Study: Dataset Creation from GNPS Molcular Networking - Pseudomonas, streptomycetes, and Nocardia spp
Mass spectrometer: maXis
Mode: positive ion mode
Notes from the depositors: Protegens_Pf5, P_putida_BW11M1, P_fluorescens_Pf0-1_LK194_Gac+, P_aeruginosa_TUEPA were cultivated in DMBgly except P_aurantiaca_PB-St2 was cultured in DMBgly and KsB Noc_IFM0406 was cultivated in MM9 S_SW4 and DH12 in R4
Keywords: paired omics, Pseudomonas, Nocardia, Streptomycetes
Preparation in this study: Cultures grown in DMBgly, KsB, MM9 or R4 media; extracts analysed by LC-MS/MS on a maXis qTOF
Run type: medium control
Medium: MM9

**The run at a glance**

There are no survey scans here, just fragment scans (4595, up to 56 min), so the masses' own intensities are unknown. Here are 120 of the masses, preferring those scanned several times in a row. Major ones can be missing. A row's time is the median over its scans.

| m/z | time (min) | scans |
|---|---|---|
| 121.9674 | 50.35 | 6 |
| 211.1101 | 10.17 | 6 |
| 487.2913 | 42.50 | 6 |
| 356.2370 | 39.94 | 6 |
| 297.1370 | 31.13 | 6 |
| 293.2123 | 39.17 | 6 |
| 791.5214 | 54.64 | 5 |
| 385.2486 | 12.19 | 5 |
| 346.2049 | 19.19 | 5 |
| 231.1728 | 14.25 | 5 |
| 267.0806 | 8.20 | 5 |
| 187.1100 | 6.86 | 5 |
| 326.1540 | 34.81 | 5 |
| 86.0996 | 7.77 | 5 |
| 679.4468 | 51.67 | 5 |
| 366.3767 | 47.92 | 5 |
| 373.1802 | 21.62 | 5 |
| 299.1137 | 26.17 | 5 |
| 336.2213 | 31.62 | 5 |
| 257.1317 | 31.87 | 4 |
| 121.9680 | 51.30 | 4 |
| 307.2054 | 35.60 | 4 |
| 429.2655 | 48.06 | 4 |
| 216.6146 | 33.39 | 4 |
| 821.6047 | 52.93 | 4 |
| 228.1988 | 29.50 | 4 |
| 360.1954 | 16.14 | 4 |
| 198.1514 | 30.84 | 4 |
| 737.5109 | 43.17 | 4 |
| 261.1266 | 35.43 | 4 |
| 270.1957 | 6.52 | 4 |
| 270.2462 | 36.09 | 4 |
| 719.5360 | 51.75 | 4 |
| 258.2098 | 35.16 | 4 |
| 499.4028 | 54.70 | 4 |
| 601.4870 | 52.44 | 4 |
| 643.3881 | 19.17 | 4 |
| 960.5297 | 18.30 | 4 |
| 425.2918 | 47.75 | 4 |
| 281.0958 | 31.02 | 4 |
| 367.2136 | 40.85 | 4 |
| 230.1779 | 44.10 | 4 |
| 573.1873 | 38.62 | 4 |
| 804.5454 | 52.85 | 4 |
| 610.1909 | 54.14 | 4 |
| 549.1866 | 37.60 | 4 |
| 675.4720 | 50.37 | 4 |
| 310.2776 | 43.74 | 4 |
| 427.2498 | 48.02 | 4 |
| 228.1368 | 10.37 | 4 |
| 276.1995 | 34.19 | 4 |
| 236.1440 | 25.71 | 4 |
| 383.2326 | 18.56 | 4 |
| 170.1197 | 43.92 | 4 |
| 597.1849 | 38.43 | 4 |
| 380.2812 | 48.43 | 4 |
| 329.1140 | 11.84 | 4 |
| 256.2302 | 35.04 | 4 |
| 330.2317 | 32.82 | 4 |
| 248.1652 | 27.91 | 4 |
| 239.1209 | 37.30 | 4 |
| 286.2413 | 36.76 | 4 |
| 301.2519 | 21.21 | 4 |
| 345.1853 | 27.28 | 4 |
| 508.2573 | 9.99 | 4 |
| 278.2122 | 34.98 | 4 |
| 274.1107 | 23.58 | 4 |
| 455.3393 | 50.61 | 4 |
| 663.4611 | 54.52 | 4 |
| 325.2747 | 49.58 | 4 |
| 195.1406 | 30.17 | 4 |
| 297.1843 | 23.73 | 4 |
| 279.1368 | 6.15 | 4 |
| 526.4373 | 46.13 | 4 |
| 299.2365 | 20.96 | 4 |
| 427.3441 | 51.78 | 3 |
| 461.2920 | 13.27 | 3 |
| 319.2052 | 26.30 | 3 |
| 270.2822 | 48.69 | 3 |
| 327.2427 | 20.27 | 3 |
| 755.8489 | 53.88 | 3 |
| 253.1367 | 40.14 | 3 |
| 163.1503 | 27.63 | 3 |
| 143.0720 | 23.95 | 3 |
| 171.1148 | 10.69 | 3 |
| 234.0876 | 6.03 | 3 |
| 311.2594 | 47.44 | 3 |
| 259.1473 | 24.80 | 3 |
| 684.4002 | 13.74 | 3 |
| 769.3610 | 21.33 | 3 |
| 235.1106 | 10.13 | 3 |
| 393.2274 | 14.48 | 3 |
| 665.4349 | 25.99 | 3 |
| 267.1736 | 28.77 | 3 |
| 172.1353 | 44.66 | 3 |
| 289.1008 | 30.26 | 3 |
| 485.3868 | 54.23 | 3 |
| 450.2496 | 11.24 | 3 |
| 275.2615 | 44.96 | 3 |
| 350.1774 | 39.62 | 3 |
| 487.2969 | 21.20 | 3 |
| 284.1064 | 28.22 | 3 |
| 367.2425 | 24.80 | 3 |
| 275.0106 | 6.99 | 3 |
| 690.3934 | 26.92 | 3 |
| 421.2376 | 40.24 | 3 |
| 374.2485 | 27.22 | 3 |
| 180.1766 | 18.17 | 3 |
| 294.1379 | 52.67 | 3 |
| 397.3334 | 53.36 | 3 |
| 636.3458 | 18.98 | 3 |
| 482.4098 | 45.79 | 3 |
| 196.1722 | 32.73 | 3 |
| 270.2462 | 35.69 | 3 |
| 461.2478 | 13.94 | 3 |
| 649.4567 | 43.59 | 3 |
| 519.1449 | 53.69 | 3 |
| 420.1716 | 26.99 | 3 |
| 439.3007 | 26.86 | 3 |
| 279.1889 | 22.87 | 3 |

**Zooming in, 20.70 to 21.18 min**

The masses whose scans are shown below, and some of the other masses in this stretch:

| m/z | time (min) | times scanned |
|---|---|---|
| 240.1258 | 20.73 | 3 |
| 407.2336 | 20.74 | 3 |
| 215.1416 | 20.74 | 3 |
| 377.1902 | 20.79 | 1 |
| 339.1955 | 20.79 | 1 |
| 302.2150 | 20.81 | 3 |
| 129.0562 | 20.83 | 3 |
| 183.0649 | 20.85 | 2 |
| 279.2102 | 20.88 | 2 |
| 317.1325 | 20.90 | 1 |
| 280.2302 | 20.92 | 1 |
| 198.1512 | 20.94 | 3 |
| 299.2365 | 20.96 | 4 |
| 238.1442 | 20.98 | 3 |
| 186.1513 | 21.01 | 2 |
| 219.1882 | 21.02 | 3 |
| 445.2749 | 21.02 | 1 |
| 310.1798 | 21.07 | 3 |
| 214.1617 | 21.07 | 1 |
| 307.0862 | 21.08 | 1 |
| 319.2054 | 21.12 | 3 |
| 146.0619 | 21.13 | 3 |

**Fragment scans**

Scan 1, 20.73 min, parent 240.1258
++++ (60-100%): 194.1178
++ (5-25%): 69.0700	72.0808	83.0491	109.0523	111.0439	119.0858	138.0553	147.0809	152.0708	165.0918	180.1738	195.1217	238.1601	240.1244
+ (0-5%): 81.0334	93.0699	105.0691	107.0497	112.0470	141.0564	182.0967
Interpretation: The ion is C12H18NO4+. (p = 1.00). Class: Carboxylic acids and derivatives.
Assigned peaks:
69.0700: C5H9+ loss of C7H9NO4
72.0808: C4H10N+ loss of C8H8O4
81.0334: C5H5O+ loss of C7H13NO3
83.0491: C5H7O+ loss of C7H11NO3
93.0699: C7H9+ loss of C5H9NO4
107.0497: C7H7O+ loss of C5H11NO3
111.0439: C6H7O2+ loss of C6H11NO2
119.0858: C9H11+ loss of C3H7NO4
138.0553: C7H8NO2+ loss of C5H10O2
147.0809: C10H11O+ loss of C2H7NO3
152.0708: C8H10NO2+ loss of C4H8O2
165.0918: C10H13O2+ loss of C2H5NO2
194.1178: C11H16NO2+ loss of CH2O2
240.1244: C12H18NO4+ (precursor)

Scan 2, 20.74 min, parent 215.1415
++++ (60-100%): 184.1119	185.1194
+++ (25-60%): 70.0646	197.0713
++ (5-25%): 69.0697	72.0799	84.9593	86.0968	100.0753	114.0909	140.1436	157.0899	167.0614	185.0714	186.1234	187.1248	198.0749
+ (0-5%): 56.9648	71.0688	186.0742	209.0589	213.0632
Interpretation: Neutral losses: C5H7NO3 to 86.0968. Fragments with one fitting formula: 69.0697 C5H9+. No confident formula. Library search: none.

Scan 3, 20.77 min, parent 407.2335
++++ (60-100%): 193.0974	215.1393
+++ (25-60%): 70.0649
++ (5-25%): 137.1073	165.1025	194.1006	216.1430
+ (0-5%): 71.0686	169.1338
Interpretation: Likely formula C20H30N4O5 ([M+H]+, ion C20H31N4O5+). (p = 0.83).
Assigned peaks:
70.0649: C4H8N+
137.1073: C8H13N2+
165.1025: C9H13N2O+
193.0974: C10H13N2O2+
215.1393: C10H19N2O3+ loss of C10H12N2O2

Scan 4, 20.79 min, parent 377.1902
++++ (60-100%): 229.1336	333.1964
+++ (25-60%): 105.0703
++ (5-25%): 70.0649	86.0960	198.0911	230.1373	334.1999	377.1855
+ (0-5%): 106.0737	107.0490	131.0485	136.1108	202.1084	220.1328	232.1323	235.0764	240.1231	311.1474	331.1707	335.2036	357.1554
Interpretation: Best ion formula, uncertain: C23H25N2O3+. (p = 0.59).
Assigned peaks:
70.0649: C4H8N+
86.0960: C5H12N+
105.0703: C8H9+
198.0911: C13H12NO+ loss of C10H13NO2
229.1336: C14H17N2O+ loss of C9H8O2
333.1964: C22H25N2O+ loss of CO2
377.1855: C23H25N2O3+ (precursor)

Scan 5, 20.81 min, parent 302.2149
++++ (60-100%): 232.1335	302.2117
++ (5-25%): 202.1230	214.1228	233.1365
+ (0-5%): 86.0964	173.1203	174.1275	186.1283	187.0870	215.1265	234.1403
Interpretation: Tentative formulas, best first: C19H28NO2+ 0.82. The first would be C19H27NO2 as [M+H]+. If C19H28NO2+: assigned ions: 232.1335 C14H18NO2+, 214.1228 C14H16NO+, 202.1230 C13H16NO+. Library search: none.

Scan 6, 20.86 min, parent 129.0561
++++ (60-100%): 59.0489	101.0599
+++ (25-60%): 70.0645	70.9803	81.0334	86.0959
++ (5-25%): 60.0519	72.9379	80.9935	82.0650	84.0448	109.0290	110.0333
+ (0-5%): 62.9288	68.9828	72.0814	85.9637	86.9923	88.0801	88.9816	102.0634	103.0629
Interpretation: Neutral losses: CO to 101.0599. Fragments with one fitting formula: 101.0599 C5H9O2+, 81.0334 C5H5O+, 59.0489 C3H7O+. No confident formula. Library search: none.

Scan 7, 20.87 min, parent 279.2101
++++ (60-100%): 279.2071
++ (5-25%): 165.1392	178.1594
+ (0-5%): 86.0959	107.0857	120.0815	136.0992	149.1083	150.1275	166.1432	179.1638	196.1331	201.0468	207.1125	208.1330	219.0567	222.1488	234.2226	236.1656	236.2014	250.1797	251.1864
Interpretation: Neutral losses: HNCO to 236.2014. Tentative formulas, best first: C16H27N2O2+ 0.60. The first would be C16H26N2O2 as [M+H]+. If C16H27N2O2+: assigned product ions: 250.1797 C15H24NO2+, 236.2014 C15H26NO+, 236.1656 C14H22NO2+, 222.1488 C13H20NO2+, 208.1330 C12H18NO2+, 207.1125 C11H15N2O2+, 196.1331 C11H18NO2+, 178.1594 C12H20N+, 165.1392 C10H17N2+, 150.1275 C10H16N+, 149.1083 C9H13N2+, 120.0815 C8H10N+, 107.0857 C8H11+, 86.0959 C5H12N+. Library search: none.

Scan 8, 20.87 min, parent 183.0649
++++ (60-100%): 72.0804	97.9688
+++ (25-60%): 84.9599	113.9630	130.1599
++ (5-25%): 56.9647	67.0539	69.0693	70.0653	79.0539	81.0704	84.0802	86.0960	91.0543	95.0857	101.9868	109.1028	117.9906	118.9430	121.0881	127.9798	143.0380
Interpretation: Fragments with one fitting formula: 95.0857 C7H11+, 91.0543 C7H7+, 81.0704 C6H9+, 79.0539 C6H7+, 67.0539 C5H7+. No confident formula. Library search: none.

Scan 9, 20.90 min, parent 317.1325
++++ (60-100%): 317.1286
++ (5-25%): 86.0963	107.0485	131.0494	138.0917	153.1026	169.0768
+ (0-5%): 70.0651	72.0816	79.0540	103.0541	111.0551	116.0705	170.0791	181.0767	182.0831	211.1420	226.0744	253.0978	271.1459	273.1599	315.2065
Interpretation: Fragments with one fitting formula: 169.0768 C11H9N2+, 153.1026 C8H13N2O+, 138.0917 C8H12NO+, 116.0705 C5H10NO2+, 111.0551 C5H7N2O+, 103.0541 C8H7+, 86.0963 C5H12N+, 79.0540 C6H7+, 70.0651 C4H8N+. No confident formula. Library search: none.

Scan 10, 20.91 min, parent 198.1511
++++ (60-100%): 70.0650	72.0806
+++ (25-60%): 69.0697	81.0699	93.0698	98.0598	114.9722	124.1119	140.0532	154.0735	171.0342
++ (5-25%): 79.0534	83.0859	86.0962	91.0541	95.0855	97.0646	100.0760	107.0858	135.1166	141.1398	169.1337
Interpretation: Best ion formula, uncertain: C11H20NO2+. (p = 0.69).
Assigned peaks:
69.0697: C5H9+ loss of C6H11NO2
70.0650: C4H8N+ loss of C7H12O2
72.0806: C4H10N+ loss of C7H10O2
79.0534: C6H7+ loss of C5H13NO2
81.0699: C6H9+ loss of C5H11NO2
83.0859: C6H11+ loss of C5H9NO2
86.0962: C5H12N+ loss of C6H8O2
91.0541: C7H7+
93.0698: C7H9+ loss of C4H11NO2
95.0855: C7H11+ loss of C4H9NO2
97.0646: C6H9O+ loss of C5H11NO
98.0598: C5H8NO+ loss of C6H12O
100.0760: C5H10NO+ loss of C6H10O
107.0858: C8H11+ loss of C3H9NO2
124.1119: C8H14N+ loss of C3H6O2
135.1166: C10H15+ loss of CH5NO2

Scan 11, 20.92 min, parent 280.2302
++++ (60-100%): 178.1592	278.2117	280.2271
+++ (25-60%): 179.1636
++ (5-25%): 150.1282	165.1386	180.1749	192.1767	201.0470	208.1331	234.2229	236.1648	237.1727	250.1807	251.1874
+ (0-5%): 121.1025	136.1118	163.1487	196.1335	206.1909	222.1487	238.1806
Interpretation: The ion is C17H30NO2+.

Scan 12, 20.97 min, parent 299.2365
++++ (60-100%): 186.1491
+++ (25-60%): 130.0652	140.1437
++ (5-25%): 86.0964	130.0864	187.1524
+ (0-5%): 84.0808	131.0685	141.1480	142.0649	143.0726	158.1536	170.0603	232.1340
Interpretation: Tentative formulas, best first: C16H31N2O3+ 0.77. The first would be C16H30N2O3 as [M+H]+. If C16H31N2O3+: fragment formulas: 186.1491 C10H20NO2+, 140.1437 C9H18N+, 130.0864 C6H12NO2+, 130.0652 C9H8N+, 86.0964 C5H12N+. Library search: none.

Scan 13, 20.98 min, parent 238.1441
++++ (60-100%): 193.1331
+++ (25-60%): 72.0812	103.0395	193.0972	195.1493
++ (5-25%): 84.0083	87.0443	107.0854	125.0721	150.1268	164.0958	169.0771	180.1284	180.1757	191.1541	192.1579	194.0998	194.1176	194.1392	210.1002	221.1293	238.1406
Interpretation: Fragments with one fitting formula: 107.0854 C8H11+, 103.0395 C4H7O3+, 87.0443 C4H7O2+, 84.0083 C3H2NO2+, 72.0812 C4H10N+. No confident formula. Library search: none.

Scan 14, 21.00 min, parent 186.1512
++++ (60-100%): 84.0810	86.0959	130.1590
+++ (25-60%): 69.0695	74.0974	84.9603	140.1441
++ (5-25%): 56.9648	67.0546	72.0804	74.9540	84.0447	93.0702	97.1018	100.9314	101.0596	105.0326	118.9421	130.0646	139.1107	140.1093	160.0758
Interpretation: Best ion formula, uncertain: C10H20NO2+. (p = 0.80).
Assigned peaks:
67.0546: C5H7+ loss of C5H13NO2
69.0695: C5H9+ loss of C5H11NO2
72.0804: C4H10N+ loss of C6H10O2
74.0974: C4H12N+ loss of C6H8O2
84.0447: C4H6NO+ loss of C6H14O
84.0810: C5H10N+ loss of C5H10O2
86.0959: C5H12N+ loss of C5H8O2
93.0702: C7H9+
97.1018: C7H13+ loss of C3H7NO2
101.0596: C5H9O2+ loss of C5H11N
130.1590: C8H20N+ loss of C2O2
140.1441: C9H18N+ loss of CH2O2

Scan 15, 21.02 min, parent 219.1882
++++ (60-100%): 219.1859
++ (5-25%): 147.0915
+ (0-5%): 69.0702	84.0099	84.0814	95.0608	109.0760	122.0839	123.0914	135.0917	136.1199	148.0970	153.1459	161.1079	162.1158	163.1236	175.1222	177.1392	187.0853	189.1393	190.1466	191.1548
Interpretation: Likely formula C14H22N2 ([M+H]+, ion C14H23N2+). (p = 0.93).
Assigned peaks:
69.0702: C5H9+ loss of C9H14N2
84.0814: C5H10N+ loss of C9H13N
95.0608: C5H7N2+ loss of C9H16
109.0760: C6H9N2+ loss of C8H14
123.0914: C7H11N2+ loss of C7H12
135.0917: C8H11N2+ loss of C6H12
147.0915: C9H11N2+ loss of C5H12
161.1079: C10H13N2+ loss of C4H10
163.1236: C10H15N2+ loss of C4H8
175.1222: C11H15N2+ loss of C3H8
177.1392: C11H17N2+ loss of C3H6
189.1393: C12H17N2+ loss of C2H6
190.1466: C12H18N2+•
191.1548: C12H19N2+ loss of C2H4
219.1859: C14H23N2+ (precursor)

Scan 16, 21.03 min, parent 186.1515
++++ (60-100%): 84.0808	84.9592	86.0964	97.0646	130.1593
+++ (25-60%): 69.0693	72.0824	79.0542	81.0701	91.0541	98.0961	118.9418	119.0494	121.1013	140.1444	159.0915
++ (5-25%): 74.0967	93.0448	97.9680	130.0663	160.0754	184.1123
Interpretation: Best ion formula, uncertain: C10H20NO2+. This scan alone may not settle the call. (p = 0.77).
Assigned peaks:
69.0693: C5H9+ loss of C5H11NO2
74.0967: C4H12N+ loss of C6H8O2
79.0542: C6H7+
81.0701: C6H9+ loss of C4H11NO2
84.0808: C5H10N+ loss of C5H10O2
86.0964: C5H12N+ loss of C5H8O2
91.0541: C7H7+
97.0646: C6H9O+ loss of C4H11NO
98.0961: C6H12N+ loss of C4H8O2
121.1013: C9H13+
130.1593: C8H20N+ loss of C2O2
140.1444: C9H18N+ loss of CH2O2

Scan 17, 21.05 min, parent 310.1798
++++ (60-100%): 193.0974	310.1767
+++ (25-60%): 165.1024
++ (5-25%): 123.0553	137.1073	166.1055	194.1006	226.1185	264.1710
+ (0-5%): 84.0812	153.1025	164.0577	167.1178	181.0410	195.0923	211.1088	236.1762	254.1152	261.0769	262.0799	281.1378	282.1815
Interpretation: Likely formula C15H23N3O4 ([M+H]+, ion C15H24N3O4+). (p = 0.84).
Assigned peaks:
84.0812: C5H10N+
123.0553: C6H7N2O+ loss of C9H17NO3
137.1073: C8H13N2+ loss of C7H11NO4
153.1025: C8H13N2O+ loss of C7H11NO3
165.1024: C9H13N2O+ loss of C6H11NO3
193.0974: C10H13N2O2+ loss of C5H11NO2
226.1185: C10H16N3O3+ loss of C5H8O
264.1710: C14H22N3O2+ loss of CH2O2
310.1767: C15H24N3O4+ (precursor)

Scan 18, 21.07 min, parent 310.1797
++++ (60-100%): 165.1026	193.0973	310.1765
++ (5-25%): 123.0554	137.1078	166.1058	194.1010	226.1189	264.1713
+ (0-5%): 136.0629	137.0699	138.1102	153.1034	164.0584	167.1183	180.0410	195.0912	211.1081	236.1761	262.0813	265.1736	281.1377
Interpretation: Likely formula C15H23N3O4 ([M+H]+, ion C15H24N3O4+). (p = 0.84).
Assigned peaks:
123.0554: C6H7N2O+ loss of C9H17NO3
137.1078: C8H13N2+ loss of C7H11NO4
153.1034: C8H13N2O+ loss of C7H11NO3
165.1026: C9H13N2O+ loss of C6H11NO3
193.0973: C10H13N2O2+ loss of C5H11NO2
211.1081: C10H15N2O3+ loss of C5H9NO
226.1189: C10H16N3O3+ loss of C5H8O
264.1713: C14H22N3O2+ loss of CH2O2
310.1765: C15H24N3O4+ (precursor)

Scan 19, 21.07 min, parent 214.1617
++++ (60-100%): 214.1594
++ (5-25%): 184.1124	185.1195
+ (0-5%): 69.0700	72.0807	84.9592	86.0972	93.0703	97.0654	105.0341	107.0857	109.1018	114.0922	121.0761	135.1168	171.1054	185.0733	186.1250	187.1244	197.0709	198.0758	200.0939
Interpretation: Likely formula C15H19N ([M+H]+, ion C15H20N+). (p = 0.77).
Assigned peaks:
69.0700: C5H9+ loss of C10H11N
72.0807: C4H10N+ loss of C11H10
86.0972: C5H12N+ loss of C10H8
93.0703: C7H9+ loss of C8H11N
107.0857: C8H11+ loss of C7H9N
135.1168: C10H15+ loss of C5H5N
184.1124: C13H14N+ loss of C2H6
185.1195: C13H15N+•
214.1594: C15H20N+ (precursor)

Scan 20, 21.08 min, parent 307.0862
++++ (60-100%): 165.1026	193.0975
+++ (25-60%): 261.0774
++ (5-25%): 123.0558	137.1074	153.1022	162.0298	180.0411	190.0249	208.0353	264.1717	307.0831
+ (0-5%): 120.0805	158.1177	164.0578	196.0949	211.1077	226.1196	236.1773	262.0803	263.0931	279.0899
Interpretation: Neutral losses: CH2O2 to 261.0774. Fragments with one fitting formula: 165.1026 C9H13N2O+, 153.1022 C8H13N2O+, 137.1074 C8H13N2+, 123.0558 C6H7N2O+. No confident formula. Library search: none.

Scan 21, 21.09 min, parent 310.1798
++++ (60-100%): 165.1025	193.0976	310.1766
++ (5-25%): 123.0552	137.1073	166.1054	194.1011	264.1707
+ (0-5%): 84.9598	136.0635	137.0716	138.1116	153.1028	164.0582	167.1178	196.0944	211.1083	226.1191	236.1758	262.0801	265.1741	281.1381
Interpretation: Likely formula C15H23N3O4 ([M+H]+, ion C15H24N3O4+). (p = 0.85). Class: Carboxylic acids and derivatives.
Assigned peaks:
123.0552: C6H7N2O+ loss of C9H17NO3
137.1073: C8H13N2+ loss of C7H11NO4
153.1028: C8H13N2O+ loss of C7H11NO3
165.1025: C9H13N2O+ loss of C6H11NO3
193.0976: C10H13N2O2+ loss of C5H11NO2
211.1083: C10H15N2O3+ loss of C5H9NO
226.1191: C10H16N3O3+ loss of C5H8O
264.1707: C14H22N3O2+ loss of CH2O2
310.1766: C15H24N3O4+ (precursor)

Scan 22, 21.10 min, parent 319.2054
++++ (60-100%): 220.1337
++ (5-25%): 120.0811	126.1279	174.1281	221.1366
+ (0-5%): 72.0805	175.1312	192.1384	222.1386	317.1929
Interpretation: Best ion formula, uncertain: C18H27N2O3+. (p = 0.54).
Assigned peaks:
72.0805: C4H10N+
120.0811: C8H10N+ loss of C10H17NO3
126.1279: C8H16N+ loss of C10H11NO3
174.1281: C12H16N+ loss of C6H11NO3
220.1337: C13H18NO2+ loss of C5H9NO

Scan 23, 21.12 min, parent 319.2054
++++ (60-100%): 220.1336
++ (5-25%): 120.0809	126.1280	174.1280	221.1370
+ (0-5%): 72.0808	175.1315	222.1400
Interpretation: Best ion formula, uncertain: C18H27N2O3+. (p = 0.54).
Assigned peaks:
120.0809: C8H10N+ loss of C10H17NO3
126.1280: C8H16N+ loss of C10H11NO3
174.1280: C12H16N+ loss of C6H11NO3
220.1336: C13H18NO2+ loss of C5H9NO

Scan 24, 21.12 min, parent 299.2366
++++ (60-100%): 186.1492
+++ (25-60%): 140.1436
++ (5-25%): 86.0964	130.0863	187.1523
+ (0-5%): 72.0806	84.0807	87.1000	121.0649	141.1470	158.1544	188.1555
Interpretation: Tentative formulas, best first: C16H31N2O3+ 0.75. The first would be C16H30N2O3 as [M+H]+. If C16H31N2O3+: fragments: 186.1492 C10H20NO2+, 140.1436 C9H18N+, 130.0863 C6H12NO2+, 86.0964 C5H12N+. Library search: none. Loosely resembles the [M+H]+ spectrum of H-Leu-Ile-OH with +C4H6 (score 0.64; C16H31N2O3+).

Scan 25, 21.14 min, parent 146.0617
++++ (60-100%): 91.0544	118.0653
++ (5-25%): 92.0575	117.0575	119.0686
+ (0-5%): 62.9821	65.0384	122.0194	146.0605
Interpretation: The ion is C9H8NO+. (p = 1.00).
Assigned peaks:
91.0544: C7H7+ loss of C2HNO
117.0575: C8H7N+•
118.0653: C8H8N+ loss of CO
146.0605: C9H8NO+ (precursor)

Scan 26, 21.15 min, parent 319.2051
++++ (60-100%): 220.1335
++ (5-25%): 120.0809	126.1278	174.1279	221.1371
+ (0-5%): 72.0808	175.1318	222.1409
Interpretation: Best ion formula, uncertain: C18H27N2O3+. (p = 0.54).
Assigned peaks:
120.0809: C8H10N+ loss of C10H17NO3
126.1278: C8H16N+ loss of C10H11NO3
174.1279: C12H16N+ loss of C6H11NO3
220.1335: C13H18NO2+ loss of C5H9NO

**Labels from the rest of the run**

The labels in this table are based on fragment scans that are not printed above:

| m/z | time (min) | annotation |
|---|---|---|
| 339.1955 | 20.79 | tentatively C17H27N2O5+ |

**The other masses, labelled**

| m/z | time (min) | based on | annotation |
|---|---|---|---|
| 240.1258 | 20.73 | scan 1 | C12H18NO4+ |
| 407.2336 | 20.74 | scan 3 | probably C20H30N4O5 [M+H]+ |
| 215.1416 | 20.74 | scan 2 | unlabelled |
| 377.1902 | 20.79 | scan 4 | tentatively C23H25N2O3+ |
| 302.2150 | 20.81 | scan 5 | unlabelled |
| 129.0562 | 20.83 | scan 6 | unlabelled |
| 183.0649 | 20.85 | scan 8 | unlabelled |
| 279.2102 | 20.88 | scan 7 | unlabelled |
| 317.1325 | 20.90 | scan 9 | unlabelled |
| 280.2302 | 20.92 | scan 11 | probably C17H30NO2+ |
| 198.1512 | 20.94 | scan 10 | tentatively C11H20NO2+ |
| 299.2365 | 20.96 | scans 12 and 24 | unlabelled |
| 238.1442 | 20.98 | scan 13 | unlabelled |
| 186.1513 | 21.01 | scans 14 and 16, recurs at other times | tentatively C10H20NO2+ (perhaps background, or a peak's tail) |
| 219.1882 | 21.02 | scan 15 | probably C14H22N2 [M+H]+ |
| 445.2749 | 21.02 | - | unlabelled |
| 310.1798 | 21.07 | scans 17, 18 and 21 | probably C15H23N3O4 [M+H]+ |
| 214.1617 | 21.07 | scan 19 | probably C15H19N [M+H]+ |
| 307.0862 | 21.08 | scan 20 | unlabelled |
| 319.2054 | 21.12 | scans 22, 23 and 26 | tentatively C18H27N2O3+ |
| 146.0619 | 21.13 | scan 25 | C9H8NO+ |